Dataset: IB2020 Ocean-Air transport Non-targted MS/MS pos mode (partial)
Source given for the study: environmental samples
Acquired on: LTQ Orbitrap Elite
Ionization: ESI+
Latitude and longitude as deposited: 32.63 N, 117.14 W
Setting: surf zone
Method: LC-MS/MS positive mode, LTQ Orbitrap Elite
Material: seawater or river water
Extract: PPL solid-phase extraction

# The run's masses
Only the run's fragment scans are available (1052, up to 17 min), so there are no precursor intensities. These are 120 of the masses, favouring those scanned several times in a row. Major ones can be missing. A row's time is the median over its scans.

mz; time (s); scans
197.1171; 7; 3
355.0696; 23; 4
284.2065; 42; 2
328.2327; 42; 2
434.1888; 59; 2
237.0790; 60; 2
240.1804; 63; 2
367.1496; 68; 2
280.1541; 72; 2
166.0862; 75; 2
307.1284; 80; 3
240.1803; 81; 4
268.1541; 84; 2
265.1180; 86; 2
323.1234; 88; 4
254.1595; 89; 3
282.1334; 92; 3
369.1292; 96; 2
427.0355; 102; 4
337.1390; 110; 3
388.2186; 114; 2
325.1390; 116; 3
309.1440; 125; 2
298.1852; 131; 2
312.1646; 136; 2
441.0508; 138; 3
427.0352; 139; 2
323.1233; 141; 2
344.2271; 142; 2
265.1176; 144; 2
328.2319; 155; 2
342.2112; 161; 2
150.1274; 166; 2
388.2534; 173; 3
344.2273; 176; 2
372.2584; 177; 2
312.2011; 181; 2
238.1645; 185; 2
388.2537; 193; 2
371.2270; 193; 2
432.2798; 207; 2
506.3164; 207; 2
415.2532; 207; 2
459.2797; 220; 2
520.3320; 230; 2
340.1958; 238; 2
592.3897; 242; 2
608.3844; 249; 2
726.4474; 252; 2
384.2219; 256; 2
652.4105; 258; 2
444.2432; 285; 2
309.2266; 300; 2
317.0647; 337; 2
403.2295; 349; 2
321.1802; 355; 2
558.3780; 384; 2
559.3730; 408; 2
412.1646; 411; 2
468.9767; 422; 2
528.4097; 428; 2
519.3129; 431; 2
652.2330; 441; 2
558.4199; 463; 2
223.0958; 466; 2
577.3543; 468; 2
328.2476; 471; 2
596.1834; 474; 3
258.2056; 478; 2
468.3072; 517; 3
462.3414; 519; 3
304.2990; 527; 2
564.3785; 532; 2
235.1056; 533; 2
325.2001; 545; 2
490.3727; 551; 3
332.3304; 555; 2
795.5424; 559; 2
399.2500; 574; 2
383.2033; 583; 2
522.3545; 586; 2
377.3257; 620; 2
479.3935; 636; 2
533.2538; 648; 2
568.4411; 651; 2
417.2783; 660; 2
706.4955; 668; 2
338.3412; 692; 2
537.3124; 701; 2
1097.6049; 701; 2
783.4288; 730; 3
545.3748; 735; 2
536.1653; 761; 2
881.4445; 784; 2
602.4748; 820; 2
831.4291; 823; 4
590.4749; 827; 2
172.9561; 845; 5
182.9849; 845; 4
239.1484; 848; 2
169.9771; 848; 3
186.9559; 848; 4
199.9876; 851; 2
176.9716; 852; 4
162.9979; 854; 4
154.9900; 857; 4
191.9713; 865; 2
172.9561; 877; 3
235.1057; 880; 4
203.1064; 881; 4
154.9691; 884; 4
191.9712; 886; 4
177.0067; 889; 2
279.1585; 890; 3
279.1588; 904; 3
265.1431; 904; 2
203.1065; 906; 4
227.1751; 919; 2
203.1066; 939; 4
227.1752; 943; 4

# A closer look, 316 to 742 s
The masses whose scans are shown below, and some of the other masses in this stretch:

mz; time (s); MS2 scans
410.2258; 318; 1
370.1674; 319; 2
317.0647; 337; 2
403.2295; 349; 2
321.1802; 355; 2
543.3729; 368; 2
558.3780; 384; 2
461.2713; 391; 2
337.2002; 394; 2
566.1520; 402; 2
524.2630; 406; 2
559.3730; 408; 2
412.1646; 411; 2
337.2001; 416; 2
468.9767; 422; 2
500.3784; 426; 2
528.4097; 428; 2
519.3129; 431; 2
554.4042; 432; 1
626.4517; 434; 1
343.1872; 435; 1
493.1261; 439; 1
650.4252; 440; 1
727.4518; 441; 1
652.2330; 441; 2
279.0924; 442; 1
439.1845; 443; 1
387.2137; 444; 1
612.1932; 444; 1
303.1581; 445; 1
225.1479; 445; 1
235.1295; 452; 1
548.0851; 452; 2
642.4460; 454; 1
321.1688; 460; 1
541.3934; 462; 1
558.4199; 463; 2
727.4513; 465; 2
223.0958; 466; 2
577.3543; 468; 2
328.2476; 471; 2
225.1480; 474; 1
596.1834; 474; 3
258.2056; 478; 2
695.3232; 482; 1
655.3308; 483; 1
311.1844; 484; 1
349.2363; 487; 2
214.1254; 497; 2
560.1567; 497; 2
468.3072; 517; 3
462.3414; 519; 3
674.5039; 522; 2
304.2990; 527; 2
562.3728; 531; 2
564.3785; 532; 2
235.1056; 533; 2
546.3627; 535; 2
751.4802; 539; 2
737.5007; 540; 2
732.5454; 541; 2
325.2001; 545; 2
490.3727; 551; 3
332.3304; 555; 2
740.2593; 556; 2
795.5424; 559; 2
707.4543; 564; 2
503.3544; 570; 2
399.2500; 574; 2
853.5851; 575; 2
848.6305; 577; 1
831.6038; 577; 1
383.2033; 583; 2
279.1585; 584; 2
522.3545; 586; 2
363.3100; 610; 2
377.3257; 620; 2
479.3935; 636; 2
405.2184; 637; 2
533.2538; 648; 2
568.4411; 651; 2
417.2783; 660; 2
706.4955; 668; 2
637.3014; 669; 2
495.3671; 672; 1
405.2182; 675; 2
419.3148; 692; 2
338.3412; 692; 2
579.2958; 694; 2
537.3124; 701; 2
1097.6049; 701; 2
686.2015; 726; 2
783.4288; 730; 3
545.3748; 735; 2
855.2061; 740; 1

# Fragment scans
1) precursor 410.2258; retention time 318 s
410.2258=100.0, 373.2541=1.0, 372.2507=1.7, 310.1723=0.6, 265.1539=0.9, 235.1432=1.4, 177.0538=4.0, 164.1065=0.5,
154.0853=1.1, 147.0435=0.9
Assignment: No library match. No confident formula. Fragments with one fitting formula: 164.1065 C10H14NO+, 154.0853 C8H12NO2+.

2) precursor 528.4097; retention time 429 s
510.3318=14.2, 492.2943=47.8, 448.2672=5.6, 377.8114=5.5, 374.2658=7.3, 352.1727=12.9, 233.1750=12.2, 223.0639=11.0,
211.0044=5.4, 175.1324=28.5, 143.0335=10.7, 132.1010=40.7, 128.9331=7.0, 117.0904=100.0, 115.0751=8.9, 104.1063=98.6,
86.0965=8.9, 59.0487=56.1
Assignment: Best ion formula, uncertain: C26H58NO9+. (p = 0.51).
Fragment ions: m/z 59.0487 C3H7O+; m/z 115.0751 C6H11O2+; m/z 117.0904 C6H13O2+; m/z 143.0335 C6H7O4+; m/z 175.1324 C9H19O3+

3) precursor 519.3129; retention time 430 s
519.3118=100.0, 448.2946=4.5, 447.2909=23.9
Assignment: Likely formula C24H48O10 ([M+Na]+, ion C24H48NaO10+). (p = 0.85).
Fragment ions: m/z 447.2909 C21H44NaO8+ loss of C3H4O2; m/z 519.3118 C24H48NaO10+ (precursor)
Structure candidates for C24H48O10 [M+Na]+, most likely first: 0.22 CC(O)COC(C)COC(C)COC(C)COC(C)COC(C)COC(C)COCCC(=O)O; 0.04 CC(O)COC(C)COC(C)COC(C)COC(C)COC(C)COC(C)COC(C)C(=O)O (in silico); 0.03 CCCCCCCOCCOCCOCCOCCOCCOCCOCCOCCC(=O)O; 0.03 CC(CO)OCC(C)OCC(C)OCC(C)OCC(C)OCC(C)OCC(C)OCCC(=O)O (in silico); 0.68 something else

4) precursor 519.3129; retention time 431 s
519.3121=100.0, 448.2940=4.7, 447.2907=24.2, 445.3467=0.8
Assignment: Tentatively CCCCCCCOCCOCCOCCOCCOCCOCCOCCOCCC(=O)O (C24H48O10, [M+Na]+). (p = 0.67).
Fragment ions: m/z 447.2907 C21H44NaO8+ loss of C3H4O2; m/z 519.3121 C24H48NaO10+ (precursor)
Structure candidates for C24H48O10 [M+Na]+, most likely first: 0.67 CCCCCCCOCCOCCOCCOCCOCCOCCOCCOCCC(=O)O; 0.05 CC(O)COC(C)COC(C)COC(C)COC(C)COC(C)COC(C)COCCC(=O)O; 0.28 something else

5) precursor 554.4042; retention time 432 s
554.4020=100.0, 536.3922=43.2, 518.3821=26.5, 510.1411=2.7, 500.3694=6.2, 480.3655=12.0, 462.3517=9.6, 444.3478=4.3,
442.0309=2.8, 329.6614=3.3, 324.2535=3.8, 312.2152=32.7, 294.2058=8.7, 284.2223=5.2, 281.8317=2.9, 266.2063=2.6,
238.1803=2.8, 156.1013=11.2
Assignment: Likely formula C31H55NO7 ([M+H]+, ion C31H56NO7+). (p = 0.71).
Fragment ions: m/z 156.1013 C8H14NO2+; m/z 312.2152 C17H30NO4+; m/z 480.3655 C28H50NO5+ loss of C3H6O2; m/z 500.3694 C31H50NO4+ loss of 3 H2O; m/z 518.3821 C31H52NO5+ loss of 2 H2O; m/z 536.3922 C31H54NO6+ loss of H2O; m/z 554.4020 C31H56NO7+ (precursor)

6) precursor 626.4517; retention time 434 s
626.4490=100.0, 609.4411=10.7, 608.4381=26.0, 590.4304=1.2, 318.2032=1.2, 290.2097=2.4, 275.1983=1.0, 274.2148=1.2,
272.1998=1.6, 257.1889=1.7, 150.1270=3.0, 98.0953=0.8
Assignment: Best ion formula, uncertain: C37H60N3O5+. (p = 0.69).
Fragment ions: m/z 150.1270 C10H16N+; m/z 257.1889 C18H25O+; m/z 272.1998 C18H26NO+; m/z 274.2148 C18H28NO+; m/z 290.2097 C18H28NO2+; m/z 608.4381 C37H58N3O4+ loss of H2O; m/z 626.4490 C37H60N3O5+ (precursor)

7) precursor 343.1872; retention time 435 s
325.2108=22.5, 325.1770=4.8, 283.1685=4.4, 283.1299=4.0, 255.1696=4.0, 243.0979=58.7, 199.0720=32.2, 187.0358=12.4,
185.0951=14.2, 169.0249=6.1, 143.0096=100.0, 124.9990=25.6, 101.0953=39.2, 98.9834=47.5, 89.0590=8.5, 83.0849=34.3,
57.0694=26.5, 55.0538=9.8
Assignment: Tentatively bis(2-butoxyethyl) 2-hydroxyethyl phosphate, CCCCOCCOP(=O)(OCCO)OCCOCCCC or a related isomer (C14H31O7P, [M+H]+). (p = 0.52). Class: Organic phosphoric acids and derivatives.
Fragment ions: m/z 55.0538 C4H7+; m/z 57.0694 C4H9+; m/z 83.0849 C6H11+; m/z 89.0590 C4H9O2+; m/z 98.9834 H4O4P+; m/z 101.0953 C6H13O+; m/z 124.9990 C2H6O4P+; m/z 143.0096 C2H8O5P+; m/z 169.0249 C4H10O5P+; m/z 185.0951 C13H13O+; m/z 187.0358 C4H12O6P+; m/z 199.0720 C6H16O5P+; m/z 243.0979 C8H20O6P+; m/z 255.1696 C11H28O4P+ loss of C3H4O3; m/z 283.1299 C11H24O6P+ loss of C3H8O
Structure candidates for C14H31O7P [M+H]+, most likely first: 0.39 bis(2-butoxyethyl) 2-hydroxyethyl phosphate, CCCCOCCOP(=O)(OCCO)OCCOCCCC; 0.04 CCCCOCCOCCOP(=O)(O)OCCOCCCC (in silico); 0.57 something else

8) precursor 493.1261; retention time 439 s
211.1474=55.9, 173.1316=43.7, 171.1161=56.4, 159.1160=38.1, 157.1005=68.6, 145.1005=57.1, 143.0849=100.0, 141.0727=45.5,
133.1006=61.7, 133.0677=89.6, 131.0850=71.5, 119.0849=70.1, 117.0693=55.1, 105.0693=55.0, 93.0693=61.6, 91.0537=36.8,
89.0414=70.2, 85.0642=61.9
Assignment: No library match. Formula candidates: C22H25N2O9S+ 0.36. Fragments with one fitting formula: 173.1316 C13H17+, 171.1161 C13H15+, 159.1160 C12H15+, 157.1005 C12H13+, 145.1005 C11H13+, 143.0849 C11H11+, 133.1006 C10H13+, 131.0850 C10H11+, 119.0849 C9H11+, 117.0693 C9H9+, 105.0693 C8H9+, 93.0693 C7H9+, 91.0537 C7H7+, 85.0642 C5H9O+.

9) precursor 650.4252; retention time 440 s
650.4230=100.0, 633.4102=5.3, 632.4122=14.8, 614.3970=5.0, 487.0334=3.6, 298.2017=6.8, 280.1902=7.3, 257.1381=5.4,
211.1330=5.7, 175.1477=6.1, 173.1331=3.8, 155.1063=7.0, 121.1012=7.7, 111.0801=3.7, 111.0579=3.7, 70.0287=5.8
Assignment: Best ion formula, uncertain: C36H60NO9+.

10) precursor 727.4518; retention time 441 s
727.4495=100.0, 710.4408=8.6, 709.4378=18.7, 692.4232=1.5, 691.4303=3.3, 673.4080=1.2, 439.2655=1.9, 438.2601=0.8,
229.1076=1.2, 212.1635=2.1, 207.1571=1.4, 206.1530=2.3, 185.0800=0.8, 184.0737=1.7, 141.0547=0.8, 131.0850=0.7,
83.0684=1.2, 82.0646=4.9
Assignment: Likely formula C41H62N2O9 ([M+H]+, ion C41H63N2O9+). (p = 0.72).
Fragment ions: m/z 82.0646 C5H8N+; m/z 141.0547 C7H9O3+; m/z 185.0800 C9H13O4+; m/z 206.1530 C13H20NO+; m/z 207.1571 C10H23O4+; m/z 212.1635 C12H22NO2+; m/z 438.2601 C27H36NO4+; m/z 439.2655 C24H39O7+; m/z 709.4378 C41H61N2O8+ loss of H2O; m/z 727.4495 C41H63N2O9+ (precursor)

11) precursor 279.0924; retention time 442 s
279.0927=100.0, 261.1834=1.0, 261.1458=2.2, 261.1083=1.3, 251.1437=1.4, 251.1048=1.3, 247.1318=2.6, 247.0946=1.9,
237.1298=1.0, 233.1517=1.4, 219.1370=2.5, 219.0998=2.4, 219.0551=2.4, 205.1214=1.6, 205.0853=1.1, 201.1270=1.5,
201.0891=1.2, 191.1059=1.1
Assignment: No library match. No confident formula.

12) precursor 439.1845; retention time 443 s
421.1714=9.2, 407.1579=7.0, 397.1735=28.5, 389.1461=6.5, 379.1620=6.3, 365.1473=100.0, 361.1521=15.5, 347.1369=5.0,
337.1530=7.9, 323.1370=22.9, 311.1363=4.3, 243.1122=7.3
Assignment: Likely formula C24H26N2O6 ([M+H]+, ion C24H27N2O6+). (p = 0.88).
Fragment ions: m/z 243.1122 C14H15N2O2+; m/z 311.1363 C18H19N2O3+; m/z 323.1370 C19H19N2O3+; m/z 337.1530 C20H21N2O3+; m/z 347.1369 C21H19N2O3+ loss of C3H8O3; m/z 361.1521 C22H21N2O3+ loss of C2H6O3; m/z 365.1473 C21H21N2O4+ loss of C3H6O2; m/z 379.1620 C22H23N2O4+ loss of C2H4O2; m/z 389.1461 C23H21N2O4+; m/z 397.1735 C22H25N2O5+ loss of C2H2O; m/z 407.1579 C23H23N2O5+ loss of CH4O

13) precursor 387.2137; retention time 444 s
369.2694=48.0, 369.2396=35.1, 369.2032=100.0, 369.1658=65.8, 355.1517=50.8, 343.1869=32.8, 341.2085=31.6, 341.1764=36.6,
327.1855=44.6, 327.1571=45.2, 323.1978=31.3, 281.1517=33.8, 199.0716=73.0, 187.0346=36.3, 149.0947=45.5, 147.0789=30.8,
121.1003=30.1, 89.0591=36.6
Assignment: Likely formula C21H32O5 ([M+Na]+, ion C21H32NaO5+).

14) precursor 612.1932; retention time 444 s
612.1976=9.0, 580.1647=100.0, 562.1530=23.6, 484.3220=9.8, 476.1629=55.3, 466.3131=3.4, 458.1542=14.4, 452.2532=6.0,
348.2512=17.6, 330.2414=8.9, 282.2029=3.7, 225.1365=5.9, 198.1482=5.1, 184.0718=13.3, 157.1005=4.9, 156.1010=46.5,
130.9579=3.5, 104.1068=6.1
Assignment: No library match. No confident formula. Losses from the precursor: CH4O to 580.1647. Fragments with one fitting formula: 156.1010 C8H14NO2+, 104.1068 C5H14NO+.

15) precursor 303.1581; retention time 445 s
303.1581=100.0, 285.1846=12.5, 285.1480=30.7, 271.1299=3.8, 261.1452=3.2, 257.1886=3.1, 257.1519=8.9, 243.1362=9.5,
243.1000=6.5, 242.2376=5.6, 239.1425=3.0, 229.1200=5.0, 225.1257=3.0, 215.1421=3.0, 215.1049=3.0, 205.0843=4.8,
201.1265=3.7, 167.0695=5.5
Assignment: Ion formula C18H23O4+; adduct and structure open.

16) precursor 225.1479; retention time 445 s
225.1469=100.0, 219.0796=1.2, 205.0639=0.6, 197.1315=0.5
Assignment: Ion formula C13H21O3+; adduct and structure open. A better scan would help confirm this.

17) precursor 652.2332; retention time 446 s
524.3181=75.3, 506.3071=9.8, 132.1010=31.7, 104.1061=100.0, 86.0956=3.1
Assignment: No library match. No confident formula. Fragments with one fitting formula: 132.1010 C6H14NO2+, 104.1061 C5H14NO+.

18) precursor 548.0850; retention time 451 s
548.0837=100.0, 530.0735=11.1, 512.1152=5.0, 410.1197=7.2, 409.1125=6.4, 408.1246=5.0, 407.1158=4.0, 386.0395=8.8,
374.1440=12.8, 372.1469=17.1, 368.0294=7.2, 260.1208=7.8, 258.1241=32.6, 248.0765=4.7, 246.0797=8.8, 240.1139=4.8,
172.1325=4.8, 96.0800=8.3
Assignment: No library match. No confident formula. Losses from the precursor: H2O to 530.0735. Fragments with one fitting formula: 172.1325 C9H18NO2+, 96.0800 C6H10N+.

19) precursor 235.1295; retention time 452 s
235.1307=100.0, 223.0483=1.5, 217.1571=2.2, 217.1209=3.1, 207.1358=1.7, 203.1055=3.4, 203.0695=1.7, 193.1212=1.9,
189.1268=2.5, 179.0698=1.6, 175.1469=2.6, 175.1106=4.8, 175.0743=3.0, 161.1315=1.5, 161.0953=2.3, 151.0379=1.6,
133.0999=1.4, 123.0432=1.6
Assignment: Best ion formula, uncertain: C12H20NaO3+.

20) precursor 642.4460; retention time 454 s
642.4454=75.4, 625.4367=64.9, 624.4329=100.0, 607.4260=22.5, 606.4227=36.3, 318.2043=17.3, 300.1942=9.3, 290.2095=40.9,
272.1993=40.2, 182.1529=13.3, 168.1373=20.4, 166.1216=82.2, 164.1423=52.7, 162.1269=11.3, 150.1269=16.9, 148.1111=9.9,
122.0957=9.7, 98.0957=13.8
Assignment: Likely formula C37H59N3O6 ([M+H]+, ion C37H60N3O6+). (p = 0.70).
Fragment ions: m/z 98.0957 C6H12N+; m/z 122.0957 C8H12N+; m/z 148.1111 C10H14N+; m/z 150.1269 C10H16N+; m/z 162.1269 C11H16N+; m/z 164.1423 C11H18N+; m/z 166.1216 C10H16NO+; m/z 168.1373 C10H18NO+; m/z 182.1529 C11H20NO+; m/z 272.1993 C18H26NO+; m/z 290.2095 C18H28NO2+; m/z 300.1942 C19H26NO2+; m/z 318.2043 C19H28NO3+; m/z 606.4227 C37H56N3O4+ loss of 2 H2O; m/z 624.4329 C37H58N3O5+ loss of H2O; m/z 642.4454 C37H60N3O6+ (precursor)

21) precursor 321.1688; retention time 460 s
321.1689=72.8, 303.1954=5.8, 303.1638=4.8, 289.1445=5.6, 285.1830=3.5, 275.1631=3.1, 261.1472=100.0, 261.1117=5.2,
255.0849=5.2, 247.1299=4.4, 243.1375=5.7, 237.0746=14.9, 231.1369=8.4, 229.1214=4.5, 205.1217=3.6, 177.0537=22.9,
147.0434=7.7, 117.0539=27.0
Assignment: Likely formula C18H24O5 ([M+H]+, ion C18H25O5+). (p = 0.85).
Fragment ions: m/z 117.0539 C5H9O3+; m/z 147.0434 C9H7O2+; m/z 177.0537 C10H9O3+; m/z 229.1214 C15H17O2+ loss of C3H8O3; m/z 231.1369 C15H19O2+ loss of C3H6O3; m/z 237.0746 C12H13O5+ loss of C6H12; m/z 243.1375 C16H19O2+ loss of C2H6O3; m/z 261.1472 C16H21O3+ loss of C2H4O2; m/z 321.1689 C18H25O5+ (precursor)

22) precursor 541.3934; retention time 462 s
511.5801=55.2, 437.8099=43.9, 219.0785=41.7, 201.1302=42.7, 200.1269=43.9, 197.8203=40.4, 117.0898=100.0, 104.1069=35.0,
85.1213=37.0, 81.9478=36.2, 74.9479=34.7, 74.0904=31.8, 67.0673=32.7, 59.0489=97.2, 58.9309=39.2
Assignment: Likely PPG (9), CC(O)COC(C)COC(C)COC(C)COC(C)COC(C)COC(C)COC(C)COC(C)CO (C27H56O10, [M+H]+).

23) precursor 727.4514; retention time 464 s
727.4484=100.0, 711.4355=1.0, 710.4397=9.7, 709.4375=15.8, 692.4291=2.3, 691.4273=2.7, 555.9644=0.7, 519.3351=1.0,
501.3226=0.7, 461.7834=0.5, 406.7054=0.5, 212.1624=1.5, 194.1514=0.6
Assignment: Likely formula C41H62N2O9 ([M+H]+, ion C41H63N2O9+). (p = 0.76).
Fragment ions: m/z 212.1624 C12H22NO2+; m/z 691.4273 C41H59N2O7+ loss of 2 H2O; m/z 709.4375 C41H61N2O8+ loss of H2O; m/z 727.4484 C41H63N2O9+ (precursor)

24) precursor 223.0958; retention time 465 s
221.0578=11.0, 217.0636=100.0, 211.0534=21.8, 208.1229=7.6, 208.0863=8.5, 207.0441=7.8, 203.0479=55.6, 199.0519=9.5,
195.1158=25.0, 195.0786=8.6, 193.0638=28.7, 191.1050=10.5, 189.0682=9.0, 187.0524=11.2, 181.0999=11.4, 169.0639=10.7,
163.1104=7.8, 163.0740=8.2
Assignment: Ion formula C12H15O4+; adduct and structure open. A better scan would help confirm this.

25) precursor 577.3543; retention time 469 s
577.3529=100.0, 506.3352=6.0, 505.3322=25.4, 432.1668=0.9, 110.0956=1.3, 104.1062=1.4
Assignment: Tentatively CCCCCCCCOCCOCCOCCOCCOCCOCCOCCOCCOCCC(=O)O (C27H54O11, [M+Na]+). (p = 0.51).
Fragment ions: m/z 505.3322 C24H50NaO9+ loss of C3H4O2; m/z 577.3529 C27H54NaO11+ (precursor)
Structure candidates for C27H54O11 [M+Na]+, most likely first: 0.51 CCCCCCCCOCCOCCOCCOCCOCCOCCOCCOCCOCCC(=O)O; 0.49 something else

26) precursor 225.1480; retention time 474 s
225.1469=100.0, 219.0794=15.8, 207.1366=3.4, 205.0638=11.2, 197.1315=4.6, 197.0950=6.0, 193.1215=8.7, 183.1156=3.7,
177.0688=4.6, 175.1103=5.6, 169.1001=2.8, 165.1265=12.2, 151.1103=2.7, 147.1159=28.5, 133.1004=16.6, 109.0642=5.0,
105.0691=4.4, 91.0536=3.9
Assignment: Likely formula C13H20O3 ([M+H]+, ion C13H21O3+). (p = 0.80).
Fragment ions: m/z 91.0536 C7H7+; m/z 105.0691 C8H9+; m/z 109.0642 C7H9O+; m/z 133.1004 C10H13+ loss of C3H8O3; m/z 147.1159 C11H15+ loss of C2H6O3; m/z 151.1103 C10H15O+ loss of C3H6O2; m/z 165.1265 C11H17O+ loss of C2H4O2; m/z 175.1103 C12H15O+; m/z 193.1215 C12H17O2+ loss of CH4O; m/z 207.1366 C13H19O2+ loss of H2O; m/z 225.1469 C13H21O3+ (precursor)
Structure candidates for C13H20O3 [M+H]+, most likely first: 0.28 Methyl jasmonate, CCC=CCC1C(=O)CCC1CC(=O)OC; 0.05 CCC=CCC12OC1CCC2CC(=O)OC; 0.67 something else

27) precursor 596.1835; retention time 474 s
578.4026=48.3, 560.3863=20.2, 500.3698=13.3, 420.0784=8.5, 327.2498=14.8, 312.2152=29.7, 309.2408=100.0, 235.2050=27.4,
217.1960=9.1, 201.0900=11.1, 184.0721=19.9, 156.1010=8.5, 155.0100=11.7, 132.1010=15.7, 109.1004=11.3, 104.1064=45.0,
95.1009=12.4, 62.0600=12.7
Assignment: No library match. No confident formula. Fragments with one fitting formula: 156.1010 C8H14NO2+, 132.1010 C6H14NO2+, 109.1004 C8H13+, 104.1064 C5H14NO+, 62.0600 C2H8NO+.

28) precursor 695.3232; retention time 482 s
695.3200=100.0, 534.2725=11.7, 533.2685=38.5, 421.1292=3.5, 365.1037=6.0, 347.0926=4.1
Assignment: Best ion formula, uncertain: C33H52NaO14+.
Fragment ions: m/z 347.0926 C12H20NaO10+; m/z 365.1037 C12H22NaO11+; m/z 421.1292 C15H26NaO12+; m/z 533.2685 C27H42NaO9+; m/z 695.3200 C33H52NaO14+ (precursor)

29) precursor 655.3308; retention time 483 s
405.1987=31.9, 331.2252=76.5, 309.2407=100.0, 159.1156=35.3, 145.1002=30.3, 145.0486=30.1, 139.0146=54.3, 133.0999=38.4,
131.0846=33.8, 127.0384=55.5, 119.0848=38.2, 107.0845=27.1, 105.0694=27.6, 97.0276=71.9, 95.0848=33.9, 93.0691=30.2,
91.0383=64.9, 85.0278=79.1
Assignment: Best ion formula, uncertain: C33H51O13+.
Fragment ions: m/z 85.0278 C4H5O2+; m/z 91.0383 C3H7O3+; m/z 93.0691 C7H9+; m/z 95.0848 C7H11+; m/z 97.0276 C5H5O2+; m/z 105.0694 C8H9+; m/z 107.0845 C8H11+; m/z 119.0848 C9H11+; m/z 127.0384 C6H7O3+; m/z 131.0846 C10H11+; m/z 133.0999 C10H13+; m/z 145.0486 C6H9O4+; m/z 145.1002 C11H13+; m/z 159.1156 C12H15+; m/z 309.2407 C19H33O3+; m/z 331.2252 C21H31O3+

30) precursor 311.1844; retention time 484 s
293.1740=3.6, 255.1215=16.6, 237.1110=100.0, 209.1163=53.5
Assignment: Likely formula C17H26O5 ([M+H]+, ion C17H27O5+). (p = 0.83).
Fragment ions: m/z 209.1163 C12H17O3+; m/z 237.1110 C13H17O4+ loss of C4H10O; m/z 255.1215 C13H19O5+ loss of C4H8

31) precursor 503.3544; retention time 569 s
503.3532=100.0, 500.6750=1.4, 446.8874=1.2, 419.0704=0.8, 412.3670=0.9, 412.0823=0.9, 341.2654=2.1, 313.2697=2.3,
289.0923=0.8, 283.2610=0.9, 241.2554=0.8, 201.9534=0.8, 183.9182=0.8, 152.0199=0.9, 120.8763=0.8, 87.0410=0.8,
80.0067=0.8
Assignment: Best ion formula, uncertain: C25H52NaO8+. This ion alone may not settle the call.

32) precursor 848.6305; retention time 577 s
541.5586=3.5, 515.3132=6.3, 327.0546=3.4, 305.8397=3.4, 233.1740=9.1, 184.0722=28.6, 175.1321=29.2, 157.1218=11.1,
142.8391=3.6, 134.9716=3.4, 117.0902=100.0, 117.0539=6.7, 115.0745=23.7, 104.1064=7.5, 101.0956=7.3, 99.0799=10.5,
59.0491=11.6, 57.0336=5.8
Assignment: Likely CC(O)COC(C)COC(C)COC(C)COC(C)COC(C)COC(C)COC(C)COC(C)COC(C)COC(C)COC(C)COC(C)COC(C)CO (C42H86O15, [M+NH4]+). (p = 0.74).
Fragment ions: m/z 57.0336 C3H5O+; m/z 59.0491 C3H7O+; m/z 99.0799 C6H11O+; m/z 101.0956 C6H13O+; m/z 115.0745 C6H11O2+; m/z 117.0539 C5H9O3+; m/z 117.0902 C6H13O2+; m/z 157.1218 C9H17O2+; m/z 175.1321 C9H19O3+; m/z 233.1740 C12H25O4+
Structure candidates for C42H86O15 [M+NH4]+, most likely first: 0.74 CC(O)COC(C)COC(C)COC(C)COC(C)COC(C)COC(C)COC(C)COC(C)COC(C)COC(C)COC(C)COC(C)COC(C)CO; 0.26 something else

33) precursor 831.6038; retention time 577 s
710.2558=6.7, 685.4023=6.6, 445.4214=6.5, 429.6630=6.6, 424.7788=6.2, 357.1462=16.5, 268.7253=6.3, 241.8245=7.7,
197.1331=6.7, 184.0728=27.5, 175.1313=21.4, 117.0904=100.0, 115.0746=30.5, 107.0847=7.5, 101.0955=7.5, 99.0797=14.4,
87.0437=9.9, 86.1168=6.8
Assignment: Appears at about the same time as scan 32, and together they fit one molecule, C42H86O15, as [M+NH4]+ there and [M+H]+ here. The ion is then C42H87O15+.
Fragment ions: m/z 87.0437 C4H7O2+; m/z 99.0797 C6H11O+; m/z 101.0955 C6H13O+; m/z 107.0847 C8H11+; m/z 115.0746 C6H11O2+; m/z 117.0904 C6H13O2+; m/z 175.1313 C9H19O3+; m/z 445.4214 C27H57O4+

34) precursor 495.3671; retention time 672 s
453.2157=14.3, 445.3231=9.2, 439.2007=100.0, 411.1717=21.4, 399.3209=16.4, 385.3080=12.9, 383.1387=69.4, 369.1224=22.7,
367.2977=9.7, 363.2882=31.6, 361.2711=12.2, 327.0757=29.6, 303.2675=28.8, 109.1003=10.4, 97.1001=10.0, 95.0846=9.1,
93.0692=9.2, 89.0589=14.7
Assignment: Ion formula C29H51O6+; adduct and structure open. A better scan would help confirm this. Much of the strong signal is not assigned to this ion.

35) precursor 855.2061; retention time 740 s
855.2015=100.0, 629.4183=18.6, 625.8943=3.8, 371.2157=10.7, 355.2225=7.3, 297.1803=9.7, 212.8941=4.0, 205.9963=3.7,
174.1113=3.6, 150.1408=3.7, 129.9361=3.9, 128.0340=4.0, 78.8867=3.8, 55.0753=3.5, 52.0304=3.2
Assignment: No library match. No confident formula. Fragments with one fitting formula: 174.1113 C8H16NO3+, 128.0340 C5H6NO3+.

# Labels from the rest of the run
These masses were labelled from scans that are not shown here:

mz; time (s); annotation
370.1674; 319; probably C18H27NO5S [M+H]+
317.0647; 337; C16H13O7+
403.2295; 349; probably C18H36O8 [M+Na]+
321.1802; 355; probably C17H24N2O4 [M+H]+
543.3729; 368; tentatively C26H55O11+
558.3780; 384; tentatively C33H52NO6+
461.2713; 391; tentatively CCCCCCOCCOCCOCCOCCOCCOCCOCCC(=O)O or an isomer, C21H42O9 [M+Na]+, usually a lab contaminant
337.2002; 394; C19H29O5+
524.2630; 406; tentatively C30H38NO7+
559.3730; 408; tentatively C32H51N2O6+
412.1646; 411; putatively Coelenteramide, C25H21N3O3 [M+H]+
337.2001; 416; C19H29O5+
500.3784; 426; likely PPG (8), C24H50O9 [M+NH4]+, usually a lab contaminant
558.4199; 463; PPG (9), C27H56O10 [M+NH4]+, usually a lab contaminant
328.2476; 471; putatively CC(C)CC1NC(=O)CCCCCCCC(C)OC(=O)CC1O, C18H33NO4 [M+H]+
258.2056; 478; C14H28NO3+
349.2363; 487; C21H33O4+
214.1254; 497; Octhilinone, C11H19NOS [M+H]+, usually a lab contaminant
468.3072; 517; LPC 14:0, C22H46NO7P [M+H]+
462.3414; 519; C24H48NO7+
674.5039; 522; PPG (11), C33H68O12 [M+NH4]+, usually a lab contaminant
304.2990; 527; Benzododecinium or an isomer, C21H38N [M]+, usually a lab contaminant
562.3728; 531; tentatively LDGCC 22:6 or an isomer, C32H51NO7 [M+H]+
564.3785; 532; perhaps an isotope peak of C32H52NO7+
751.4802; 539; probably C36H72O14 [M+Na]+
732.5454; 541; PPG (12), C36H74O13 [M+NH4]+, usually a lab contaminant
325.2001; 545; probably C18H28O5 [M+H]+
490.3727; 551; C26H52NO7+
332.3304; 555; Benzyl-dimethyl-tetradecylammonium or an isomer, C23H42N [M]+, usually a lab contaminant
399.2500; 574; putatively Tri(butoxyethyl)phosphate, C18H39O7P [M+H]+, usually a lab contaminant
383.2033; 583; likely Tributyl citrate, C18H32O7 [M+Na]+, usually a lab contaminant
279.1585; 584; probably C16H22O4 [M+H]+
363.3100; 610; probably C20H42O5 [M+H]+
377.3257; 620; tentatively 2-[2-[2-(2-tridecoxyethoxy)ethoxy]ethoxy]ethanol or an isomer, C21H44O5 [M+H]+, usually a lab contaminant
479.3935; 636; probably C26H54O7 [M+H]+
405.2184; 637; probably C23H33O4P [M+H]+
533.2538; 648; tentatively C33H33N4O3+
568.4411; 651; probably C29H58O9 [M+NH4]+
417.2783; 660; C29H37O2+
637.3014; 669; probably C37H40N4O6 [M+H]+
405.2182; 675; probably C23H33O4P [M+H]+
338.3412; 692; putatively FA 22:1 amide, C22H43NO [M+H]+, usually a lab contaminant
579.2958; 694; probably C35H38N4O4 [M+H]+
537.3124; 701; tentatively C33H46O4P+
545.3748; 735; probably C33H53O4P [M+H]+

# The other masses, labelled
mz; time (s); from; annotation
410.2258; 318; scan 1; unknown
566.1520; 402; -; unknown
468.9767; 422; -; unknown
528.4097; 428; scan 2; tentatively C26H58NO9+
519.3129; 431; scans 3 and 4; tentatively CCCCCCCOCCOCCOCCOCCOCCOCCOCCOCCC(=O)O, C24H48O10 [M+Na]+, usually a lab contaminant
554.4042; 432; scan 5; probably C31H55NO7 [M+H]+
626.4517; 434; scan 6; tentatively C37H60N3O5+
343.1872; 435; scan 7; tentatively bis(2-butoxyethyl) 2-hydroxyethyl phosphate or an isomer, C14H31O7P [M+H]+, usually a lab contaminant
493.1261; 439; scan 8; unknown
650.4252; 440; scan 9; tentatively C36H60NO9+
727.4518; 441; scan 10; probably C41H62N2O9 [M+H]+
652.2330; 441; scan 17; unknown
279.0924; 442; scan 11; unknown
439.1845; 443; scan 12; probably C24H26N2O6 [M+H]+
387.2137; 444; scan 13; probably C21H32O5 [M+Na]+
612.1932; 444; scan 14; unknown
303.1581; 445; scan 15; probably C18H23O4+
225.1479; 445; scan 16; probably C13H21O3+
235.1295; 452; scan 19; tentatively C12H20NaO3+
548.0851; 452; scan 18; unknown
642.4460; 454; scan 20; probably C37H59N3O6 [M+H]+
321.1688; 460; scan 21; probably C18H24O5 [M+H]+
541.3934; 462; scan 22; likely PPG (9), C27H56O10 [M+H]+, usually a lab contaminant
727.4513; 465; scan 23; probably C41H62N2O9 [M+H]+
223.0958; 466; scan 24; probably C12H15O4+
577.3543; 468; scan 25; tentatively CCCCCCCCOCCOCCOCCOCCOCCOCCOCCOCCOCCC(=O)O, C27H54O11 [M+Na]+, usually a lab contaminant
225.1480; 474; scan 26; probably C13H20O3 [M+H]+
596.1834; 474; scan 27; unknown
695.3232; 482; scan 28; tentatively C33H52NaO14+
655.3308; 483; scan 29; tentatively C33H51O13+
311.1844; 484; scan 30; probably C17H26O5 [M+H]+
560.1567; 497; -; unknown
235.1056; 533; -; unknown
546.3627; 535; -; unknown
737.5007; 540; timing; probably [M+Na]+ of the molecule that gives 732.5454 (PPG (12)), usually a lab contaminant
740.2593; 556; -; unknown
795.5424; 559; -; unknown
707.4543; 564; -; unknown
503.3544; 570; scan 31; tentatively C25H52NaO8+
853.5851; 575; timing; probably [M+Na]+ of the molecule that gives 848.6305 (C42H86O15), usually a lab contaminant
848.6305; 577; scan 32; likely CC(O)COC(C)COC(C)COC(C)COC(C)COC(C)COC(C)COC(C)COC(C)COC(C)COC(C)COC(C)COC(C)COC(C)CO, C42H86O15 [M+NH4]+, usually a lab contaminant
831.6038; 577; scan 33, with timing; probably [M+H]+ of the molecule that gives 848.6305 (C42H86O15), usually a lab contaminant
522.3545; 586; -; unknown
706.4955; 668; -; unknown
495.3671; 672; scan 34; probably C29H51O6+ (the spectrum may be mixed)
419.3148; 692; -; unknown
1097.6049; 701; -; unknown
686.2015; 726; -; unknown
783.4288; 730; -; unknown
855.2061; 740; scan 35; unknown

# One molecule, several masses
- At 541 s, 2 masses probably come from one molecule, PPG (12) (C36H74O13), usually a lab contaminant: 732.5454 [M+NH4]+ and 737.5007 [M+Na]+.
- At 577 s, 3 masses probably come from one molecule, likely CC(O)COC(C)COC(C)COC(C)COC(C)COC(C)COC(C)COC(C)COC(C)COC(C)COC(C)COC(C)COC(C)COC(C)CO (C42H86O15), usually a lab contaminant: 848.6305 [M+NH4]+, 831.6038 [M+H]+ and 853.5851 [M+Na]+.